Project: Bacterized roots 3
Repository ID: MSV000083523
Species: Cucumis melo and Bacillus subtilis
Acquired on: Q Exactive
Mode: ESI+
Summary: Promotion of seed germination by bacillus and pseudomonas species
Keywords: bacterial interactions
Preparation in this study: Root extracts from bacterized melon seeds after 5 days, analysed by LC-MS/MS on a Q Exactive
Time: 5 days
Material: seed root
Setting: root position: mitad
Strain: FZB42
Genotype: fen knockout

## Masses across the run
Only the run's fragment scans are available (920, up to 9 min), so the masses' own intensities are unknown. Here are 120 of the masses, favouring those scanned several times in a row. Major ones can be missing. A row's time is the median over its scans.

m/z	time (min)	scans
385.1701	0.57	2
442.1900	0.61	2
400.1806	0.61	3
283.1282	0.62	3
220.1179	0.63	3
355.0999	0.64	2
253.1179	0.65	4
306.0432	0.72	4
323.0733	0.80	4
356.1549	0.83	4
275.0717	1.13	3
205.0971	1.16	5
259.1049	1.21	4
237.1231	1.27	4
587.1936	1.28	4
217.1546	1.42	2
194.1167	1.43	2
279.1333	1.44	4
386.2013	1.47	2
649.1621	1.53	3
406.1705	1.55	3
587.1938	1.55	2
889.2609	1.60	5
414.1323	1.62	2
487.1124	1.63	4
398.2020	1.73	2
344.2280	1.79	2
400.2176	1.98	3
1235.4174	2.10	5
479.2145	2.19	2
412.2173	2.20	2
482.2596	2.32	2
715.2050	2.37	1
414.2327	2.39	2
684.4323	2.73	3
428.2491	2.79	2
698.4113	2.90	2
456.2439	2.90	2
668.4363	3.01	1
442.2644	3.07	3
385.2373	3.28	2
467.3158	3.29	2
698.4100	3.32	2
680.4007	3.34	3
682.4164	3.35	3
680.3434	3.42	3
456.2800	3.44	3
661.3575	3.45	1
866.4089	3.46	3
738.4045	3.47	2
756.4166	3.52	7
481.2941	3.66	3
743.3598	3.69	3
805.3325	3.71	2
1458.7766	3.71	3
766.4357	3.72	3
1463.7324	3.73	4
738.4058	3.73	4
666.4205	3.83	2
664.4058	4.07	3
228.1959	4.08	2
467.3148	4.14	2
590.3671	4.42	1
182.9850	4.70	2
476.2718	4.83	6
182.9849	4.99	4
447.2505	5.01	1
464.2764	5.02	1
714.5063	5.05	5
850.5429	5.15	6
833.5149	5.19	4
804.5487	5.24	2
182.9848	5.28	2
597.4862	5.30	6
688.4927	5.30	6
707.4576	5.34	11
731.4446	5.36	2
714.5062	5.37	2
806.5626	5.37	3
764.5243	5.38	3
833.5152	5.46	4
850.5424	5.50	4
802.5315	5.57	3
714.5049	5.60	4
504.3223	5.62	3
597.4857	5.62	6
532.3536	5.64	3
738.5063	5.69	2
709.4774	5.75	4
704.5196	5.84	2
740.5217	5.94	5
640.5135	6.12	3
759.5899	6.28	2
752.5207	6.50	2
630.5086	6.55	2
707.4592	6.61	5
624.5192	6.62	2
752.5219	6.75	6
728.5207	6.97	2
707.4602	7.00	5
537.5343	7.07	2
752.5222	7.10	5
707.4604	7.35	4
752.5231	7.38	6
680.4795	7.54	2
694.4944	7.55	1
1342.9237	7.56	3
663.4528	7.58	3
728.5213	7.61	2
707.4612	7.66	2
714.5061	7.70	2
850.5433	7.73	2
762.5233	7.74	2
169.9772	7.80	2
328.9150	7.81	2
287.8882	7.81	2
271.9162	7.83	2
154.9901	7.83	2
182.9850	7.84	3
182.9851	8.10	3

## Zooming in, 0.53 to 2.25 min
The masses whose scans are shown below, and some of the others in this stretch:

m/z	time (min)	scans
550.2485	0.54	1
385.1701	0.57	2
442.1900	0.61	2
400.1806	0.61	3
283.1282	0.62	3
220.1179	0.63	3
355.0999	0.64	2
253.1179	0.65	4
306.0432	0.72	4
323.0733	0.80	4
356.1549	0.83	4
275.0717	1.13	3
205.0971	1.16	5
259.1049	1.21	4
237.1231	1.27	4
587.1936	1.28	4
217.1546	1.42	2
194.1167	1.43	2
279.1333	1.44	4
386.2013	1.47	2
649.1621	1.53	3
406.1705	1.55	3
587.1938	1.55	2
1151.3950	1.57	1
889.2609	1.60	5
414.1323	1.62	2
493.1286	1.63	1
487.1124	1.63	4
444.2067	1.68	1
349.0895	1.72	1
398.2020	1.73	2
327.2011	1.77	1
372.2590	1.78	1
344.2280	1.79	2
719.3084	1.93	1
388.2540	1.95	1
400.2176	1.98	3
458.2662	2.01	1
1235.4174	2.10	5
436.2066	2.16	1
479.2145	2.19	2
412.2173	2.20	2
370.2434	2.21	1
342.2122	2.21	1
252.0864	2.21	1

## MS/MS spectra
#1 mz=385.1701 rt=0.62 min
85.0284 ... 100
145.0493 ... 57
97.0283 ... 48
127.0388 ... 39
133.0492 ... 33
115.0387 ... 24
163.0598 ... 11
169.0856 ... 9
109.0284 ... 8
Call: Ion C15H29O11+, likely [M+H]+ of C15H28O11; structure open.
Peaks: 85.0284: C4H5O2+; 97.0283: C5H5O2+; 109.0284: C6H5O2+; 115.0387: C5H7O3+; 127.0388: C6H7O3+; 133.0492: C5H9O4+; 145.0493: C6H9O4+; 163.0598: C6H11O5+; 169.0856: C9H13O3+

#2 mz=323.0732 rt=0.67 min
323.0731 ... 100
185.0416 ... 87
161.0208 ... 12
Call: Ion formula probably C13H16NaO8+.
Possible structures for C13H16O8 [M+Na]+ (probability): Benzoic acid + 1O, O-Hex, O=C(O)c1ccccc1OC1OC(CO)C(O)C(O)C1O: 0.11; 1-(4-Hydroxybenzoyl)glucose, O=C(OC1OC(CO)C(O)C(O)C1O)c1ccc(O)cc1: 0.09; O=C(O)c1cccc(OC2OC(CO)C(O)C(O)C2O)c1: 0.06; glucosyl salicylate, O=C(OC1OC(CO)C(O)C(O)C1O)c1ccccc1O: 0.04; other: 0.70
Peaks: 161.0208: C7H6NaO3+; 185.0416: C6H10NaO5+; 323.0731: C13H16NaO8+ precursor

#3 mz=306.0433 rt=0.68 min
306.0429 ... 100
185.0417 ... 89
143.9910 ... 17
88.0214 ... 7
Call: [M+Na]+ of C9H17NO5S2, probably CN(C)C(=S)SC1OC(CO)C(O)C(O)C1O.
Possible structures for C9H17NO5S2 [M+Na]+ (probability): CN(C)C(=S)SC1OC(CO)C(O)C(O)C1O: 0.75; other: 0.25
Peaks: 88.0214: C3H6NS+; 143.9910: C3H7NNaS2+; 306.0429: C9H17NNaO5S2+ precursor

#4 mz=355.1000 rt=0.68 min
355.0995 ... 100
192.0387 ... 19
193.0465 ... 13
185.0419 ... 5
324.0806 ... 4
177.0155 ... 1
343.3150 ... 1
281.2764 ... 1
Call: Tentatively Leonuriside A, COc1cc(O)cc(OC)c1OC1OC(CO)C(O)C(O)C1O or a related isomer (C14H20O9, [M+Na]+). Class: Organooxygen compounds.
Possible structures for C14H20O9 [M+Na]+ (probability): Leonuriside A, COc1cc(O)cc(OC)c1OC1OC(CO)C(O)C(O)C1O: 0.32; Koaburaside, COc1cc(OC2OC(CO)C(O)C(O)C2O)cc(OC)c1O: 0.16; other: 0.52
Peaks: 177.0155: C7H6NaO4+; 185.0419: C6H10NaO5+; 192.0387: C8H9NaO4+•; 193.0465: C8H10NaO4+; 324.0806: C13H17NaO8+•; 355.0995: C14H20NaO9+ precursor

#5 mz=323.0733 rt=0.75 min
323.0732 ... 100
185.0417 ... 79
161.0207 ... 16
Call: Ion C13H16NaO8+, likely [M+Na]+ of C13H16O8; structure open.
Possible structures for C13H16O8 [M+Na]+ (probability): Benzoic acid + 1O, O-Hex, O=C(O)c1ccccc1OC1OC(CO)C(O)C(O)C1O: 0.10; 1-(4-Hydroxybenzoyl)glucose, O=C(OC1OC(CO)C(O)C(O)C1O)c1ccc(O)cc1: 0.07; O=C(O)c1cccc(OC2OC(CO)C(O)C(O)C2O)c1: 0.05; glucosyl salicylate, O=C(OC1OC(CO)C(O)C(O)C1O)c1ccccc1O: 0.03; other: 0.75
Peaks: 161.0207: C7H6NaO3+; 185.0417: C6H10NaO5+; 323.0732: C13H16NaO8+ precursor

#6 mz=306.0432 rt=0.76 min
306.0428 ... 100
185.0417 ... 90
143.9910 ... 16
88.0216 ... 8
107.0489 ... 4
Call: [M+Na]+ of C9H17NO5S2, probably CN(C)C(=S)SC1OC(CO)C(O)C(O)C1O.
Possible structures for C9H17NO5S2 [M+Na]+ (probability): CN(C)C(=S)SC1OC(CO)C(O)C(O)C1O: 0.75; other: 0.25
Peaks: 88.0216: C3H6NS+; 107.0489: C7H7O+; 143.9910: C3H7NNaS2+; 306.0428: C9H17NNaO5S2+ precursor

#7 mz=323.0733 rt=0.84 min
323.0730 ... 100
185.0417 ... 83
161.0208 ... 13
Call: Ion C13H16NaO8+, likely [M+Na]+ of C13H16O8; structure open.
Peaks: 161.0208: C7H6NaO3+; 185.0417: C6H10NaO5+; 323.0730: C13H16NaO8+ precursor

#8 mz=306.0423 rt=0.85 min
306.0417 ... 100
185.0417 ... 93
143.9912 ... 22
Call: Ranked ion formulas (unconfirmed): C14H12NO5S+, score 0.36. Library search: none.

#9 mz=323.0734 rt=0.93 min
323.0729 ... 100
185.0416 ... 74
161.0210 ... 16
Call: Ion C13H16NaO8+, likely [M+Na]+ of C13H16O8; structure open.
Possible structures for C13H16O8 [M+Na]+ (probability): Benzoic acid + 1O, O-Hex, O=C(O)c1ccccc1OC1OC(CO)C(O)C(O)C1O: 0.13; 1-(4-Hydroxybenzoyl)glucose, O=C(OC1OC(CO)C(O)C(O)C1O)c1ccc(O)cc1: 0.08; O=C(O)c1cccc(OC2OC(CO)C(O)C(O)C2O)c1: 0.07; glucosyl salicylate, O=C(OC1OC(CO)C(O)C(O)C1O)c1ccccc1O: 0.04; other: 0.68
Peaks: 161.0210: C7H6NaO3+; 185.0416: C6H10NaO5+; 323.0729: C13H16NaO8+ precursor

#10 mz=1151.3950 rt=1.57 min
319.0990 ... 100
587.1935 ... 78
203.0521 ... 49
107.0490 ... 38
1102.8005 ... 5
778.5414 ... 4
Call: Composition C48H72NaO30+; not identified further.
Peaks: 107.0490: C7H7O+; 203.0521: C6H12NaO6+; 319.0990: C11H20NaO9+

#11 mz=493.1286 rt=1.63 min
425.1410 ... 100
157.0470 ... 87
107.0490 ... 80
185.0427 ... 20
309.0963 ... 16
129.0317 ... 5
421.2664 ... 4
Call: By mass alone: 107.0490 C7H7O+. Ranked ion formulas (unconfirmed): C25H26NaO7S+, score 0.19; C21H26NaO12+, score 0.09. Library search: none.

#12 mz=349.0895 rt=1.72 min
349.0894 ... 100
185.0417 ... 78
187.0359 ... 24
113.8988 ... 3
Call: Composition C15H18NaO8+; not identified further.
Possible structures for C15H18O8 [M+Na]+ (probability): O=C(O)C=Cc1ccc(OC2OC(CO)C(O)C(O)C2O)cc1: 0.14; O=C(O)C=Cc1ccccc1OC1OC(CO)C(O)C(O)C1O: 0.09; O=C(C=C(O)c1ccccc1)OC1OC(CO)C(O)C(O)C1O: 0.07; other: 0.70
Peaks: 185.0417: C6H10NaO5+; 187.0359: C9H8NaO3+; 349.0894: C15H18NaO8+ precursor

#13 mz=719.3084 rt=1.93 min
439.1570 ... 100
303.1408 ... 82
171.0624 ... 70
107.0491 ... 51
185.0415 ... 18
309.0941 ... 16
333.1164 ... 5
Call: Ranked ion formulas (unconfirmed): C31H52NaO17+, score 0.75. The first would be C31H52O17 as [M+Na]+. Assuming C31H52NaO17+: fragment formulas: 439.1570 C19H28NaO10+, 309.0941 C13H18NaO7+, 303.1408 C12H24NaO7+, 185.0415 C6H10NaO5+, 171.0624 C6H12NaO4+, 107.0491 C7H7O+. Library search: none.

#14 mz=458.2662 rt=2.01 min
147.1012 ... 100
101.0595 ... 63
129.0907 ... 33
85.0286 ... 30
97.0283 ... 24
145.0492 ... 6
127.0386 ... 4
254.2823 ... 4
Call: Ranked ion formulas (unconfirmed): C23H41NO6P+, score 0.69. The first would be C23H40NO6P as [M+H]+. Assuming C23H41NO6P+: assigned ions: 147.1012 C7H15O3+, 129.0907 C7H13O2+, 127.0386 C6H7O3+, 101.0595 C5H9O2+, 97.0283 C5H5O2+, 85.0286 C4H5O2+. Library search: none.

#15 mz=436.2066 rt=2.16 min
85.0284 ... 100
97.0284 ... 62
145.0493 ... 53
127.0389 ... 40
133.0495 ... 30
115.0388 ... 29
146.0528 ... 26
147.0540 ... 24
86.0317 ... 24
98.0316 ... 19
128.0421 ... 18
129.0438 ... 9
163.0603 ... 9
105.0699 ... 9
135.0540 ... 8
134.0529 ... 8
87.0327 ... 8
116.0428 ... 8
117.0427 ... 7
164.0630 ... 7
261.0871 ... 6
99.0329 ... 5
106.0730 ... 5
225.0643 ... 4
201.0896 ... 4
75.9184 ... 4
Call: By mass alone: 129.0438 C8H5N2+, 127.0389 C6H7O3+, 115.0388 C5H7O3+, 105.0699 C8H9+, 97.0284 C5H5O2+, 85.0284 C4H5O2+. No formula scored well. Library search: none.

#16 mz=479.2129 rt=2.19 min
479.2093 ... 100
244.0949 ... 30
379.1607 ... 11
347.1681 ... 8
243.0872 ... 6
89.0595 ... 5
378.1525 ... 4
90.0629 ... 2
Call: By mass alone: 89.0595 C4H9O2+. Ranked ion formulas (unconfirmed): C22H31N4O8+, score 0.08. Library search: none.

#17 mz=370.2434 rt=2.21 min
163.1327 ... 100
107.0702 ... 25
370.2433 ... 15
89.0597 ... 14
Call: Ranked ion formulas (unconfirmed): C16H36NO8+, score 0.63. The first would be C16H32O8 as [M+NH4]+. Assuming C16H36NO8+: assigned ions: 163.1327 C8H19O3+, 107.0702 C4H11O3+, 89.0597 C4H9O2+. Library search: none.

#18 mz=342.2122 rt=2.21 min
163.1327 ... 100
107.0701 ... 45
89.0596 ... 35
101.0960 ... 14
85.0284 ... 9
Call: Likely CCCCOCCOCCOC1OC(CO)C(O)C(O)C1O or a close isomer (C14H28O8, [M+NH4]+). Class: Organooxygen compounds.
Peaks: 85.0284: C4H5O2+; 89.0596: C4H9O2+; 101.0960: C6H13O+; 107.0701: C4H11O3+; 163.1327: C8H19O3+

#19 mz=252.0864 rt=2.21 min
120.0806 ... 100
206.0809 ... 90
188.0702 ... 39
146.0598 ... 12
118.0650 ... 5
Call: [M+H]+ of C12H13NO5, probably n-carboxyacetyl-d-phenylalanine, O=C(O)CC(=O)NC(Cc1ccccc1)C(=O)O. Class: Carboxylic acids and derivatives.
Possible structures for C12H13NO5 [M+H]+ (probability): n-carboxyacetyl-d-phenylalanine, O=C(O)CC(=O)NC(Cc1ccccc1)C(=O)O: 0.75; other: 0.25
Peaks: 118.0650: C8H8N+; 120.0806: C8H10N+ phenylalanine immonium; 146.0598: C9H8NO+; 188.0702: C11H10NO2+ loss of CH2O2 + H2O; 206.0809: C11H12NO3+ loss of CH2O2

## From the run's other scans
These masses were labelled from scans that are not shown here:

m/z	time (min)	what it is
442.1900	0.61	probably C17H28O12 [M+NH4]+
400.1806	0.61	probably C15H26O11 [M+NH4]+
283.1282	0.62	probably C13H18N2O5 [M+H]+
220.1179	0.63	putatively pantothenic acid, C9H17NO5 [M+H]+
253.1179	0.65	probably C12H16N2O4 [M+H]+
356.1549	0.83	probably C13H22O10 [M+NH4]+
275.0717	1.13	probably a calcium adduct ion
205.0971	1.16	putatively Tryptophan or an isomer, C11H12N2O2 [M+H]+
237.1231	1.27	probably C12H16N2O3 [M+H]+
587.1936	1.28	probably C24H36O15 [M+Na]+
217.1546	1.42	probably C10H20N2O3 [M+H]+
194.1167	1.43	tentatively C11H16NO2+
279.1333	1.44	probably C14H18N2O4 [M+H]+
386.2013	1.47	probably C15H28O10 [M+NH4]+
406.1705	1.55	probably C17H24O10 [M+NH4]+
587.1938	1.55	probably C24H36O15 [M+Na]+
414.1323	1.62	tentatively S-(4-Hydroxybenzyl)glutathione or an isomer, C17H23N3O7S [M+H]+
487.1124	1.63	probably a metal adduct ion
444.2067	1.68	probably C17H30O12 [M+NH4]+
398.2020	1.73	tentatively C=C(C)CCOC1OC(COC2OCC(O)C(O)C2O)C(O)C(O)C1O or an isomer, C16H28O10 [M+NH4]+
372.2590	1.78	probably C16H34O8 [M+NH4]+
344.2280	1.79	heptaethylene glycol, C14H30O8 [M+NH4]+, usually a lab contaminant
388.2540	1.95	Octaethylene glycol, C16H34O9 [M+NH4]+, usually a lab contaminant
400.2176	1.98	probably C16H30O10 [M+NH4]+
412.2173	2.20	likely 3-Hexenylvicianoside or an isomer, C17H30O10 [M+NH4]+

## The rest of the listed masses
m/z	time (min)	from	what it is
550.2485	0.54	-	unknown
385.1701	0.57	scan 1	probably C15H28O11 [M+H]+
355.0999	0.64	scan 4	tentatively Leonuriside A or an isomer, C14H20O9 [M+Na]+
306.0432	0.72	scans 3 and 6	likely CN(C)C(=S)SC1OC(CO)C(O)C(O)C1O, C9H17NO5S2 [M+Na]+
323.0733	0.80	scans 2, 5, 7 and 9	probably C13H16O8 [M+Na]+
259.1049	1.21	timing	probably [M+Na]+ of the molecule that gives 237.1231 (C12H16N2O3)
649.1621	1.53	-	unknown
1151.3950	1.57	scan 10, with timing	probably [2M+Na]+ of the molecule that gives 587.1938 (C24H36O15)
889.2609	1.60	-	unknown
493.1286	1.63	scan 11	unknown
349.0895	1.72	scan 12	C15H18NaO8+
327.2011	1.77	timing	probably [M+H]+ of the molecule that gives 344.2280 (heptaethylene glycol), usually a lab contaminant
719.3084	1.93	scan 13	unknown
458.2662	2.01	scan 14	unknown
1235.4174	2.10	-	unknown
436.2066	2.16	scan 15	unknown
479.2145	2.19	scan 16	unknown
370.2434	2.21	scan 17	unknown
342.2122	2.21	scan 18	likely CCCCOCCOCCOC1OC(CO)C(O)C(O)C1O or an isomer, C14H28O8 [M+NH4]+, usually a lab contaminant
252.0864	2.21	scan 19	likely n-carboxyacetyl-d-phenylalanine, C12H13NO5 [M+H]+

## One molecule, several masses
- At 1.27 min, 2 masses probably come from one molecule, C12H16N2O3: 237.1231 [M+H]+ and 259.1049 [M+Na]+.
- At 1.55 min, 2 masses probably come from one molecule, C24H36O15: 587.1938 [M+Na]+ and 1151.3950 [2M+Na]+.
- At 1.79 min, 2 masses probably come from one molecule, heptaethylene glycol (C14H30O8), usually a lab contaminant: 344.2280 [M+NH4]+ and 327.2011 [M+H]+.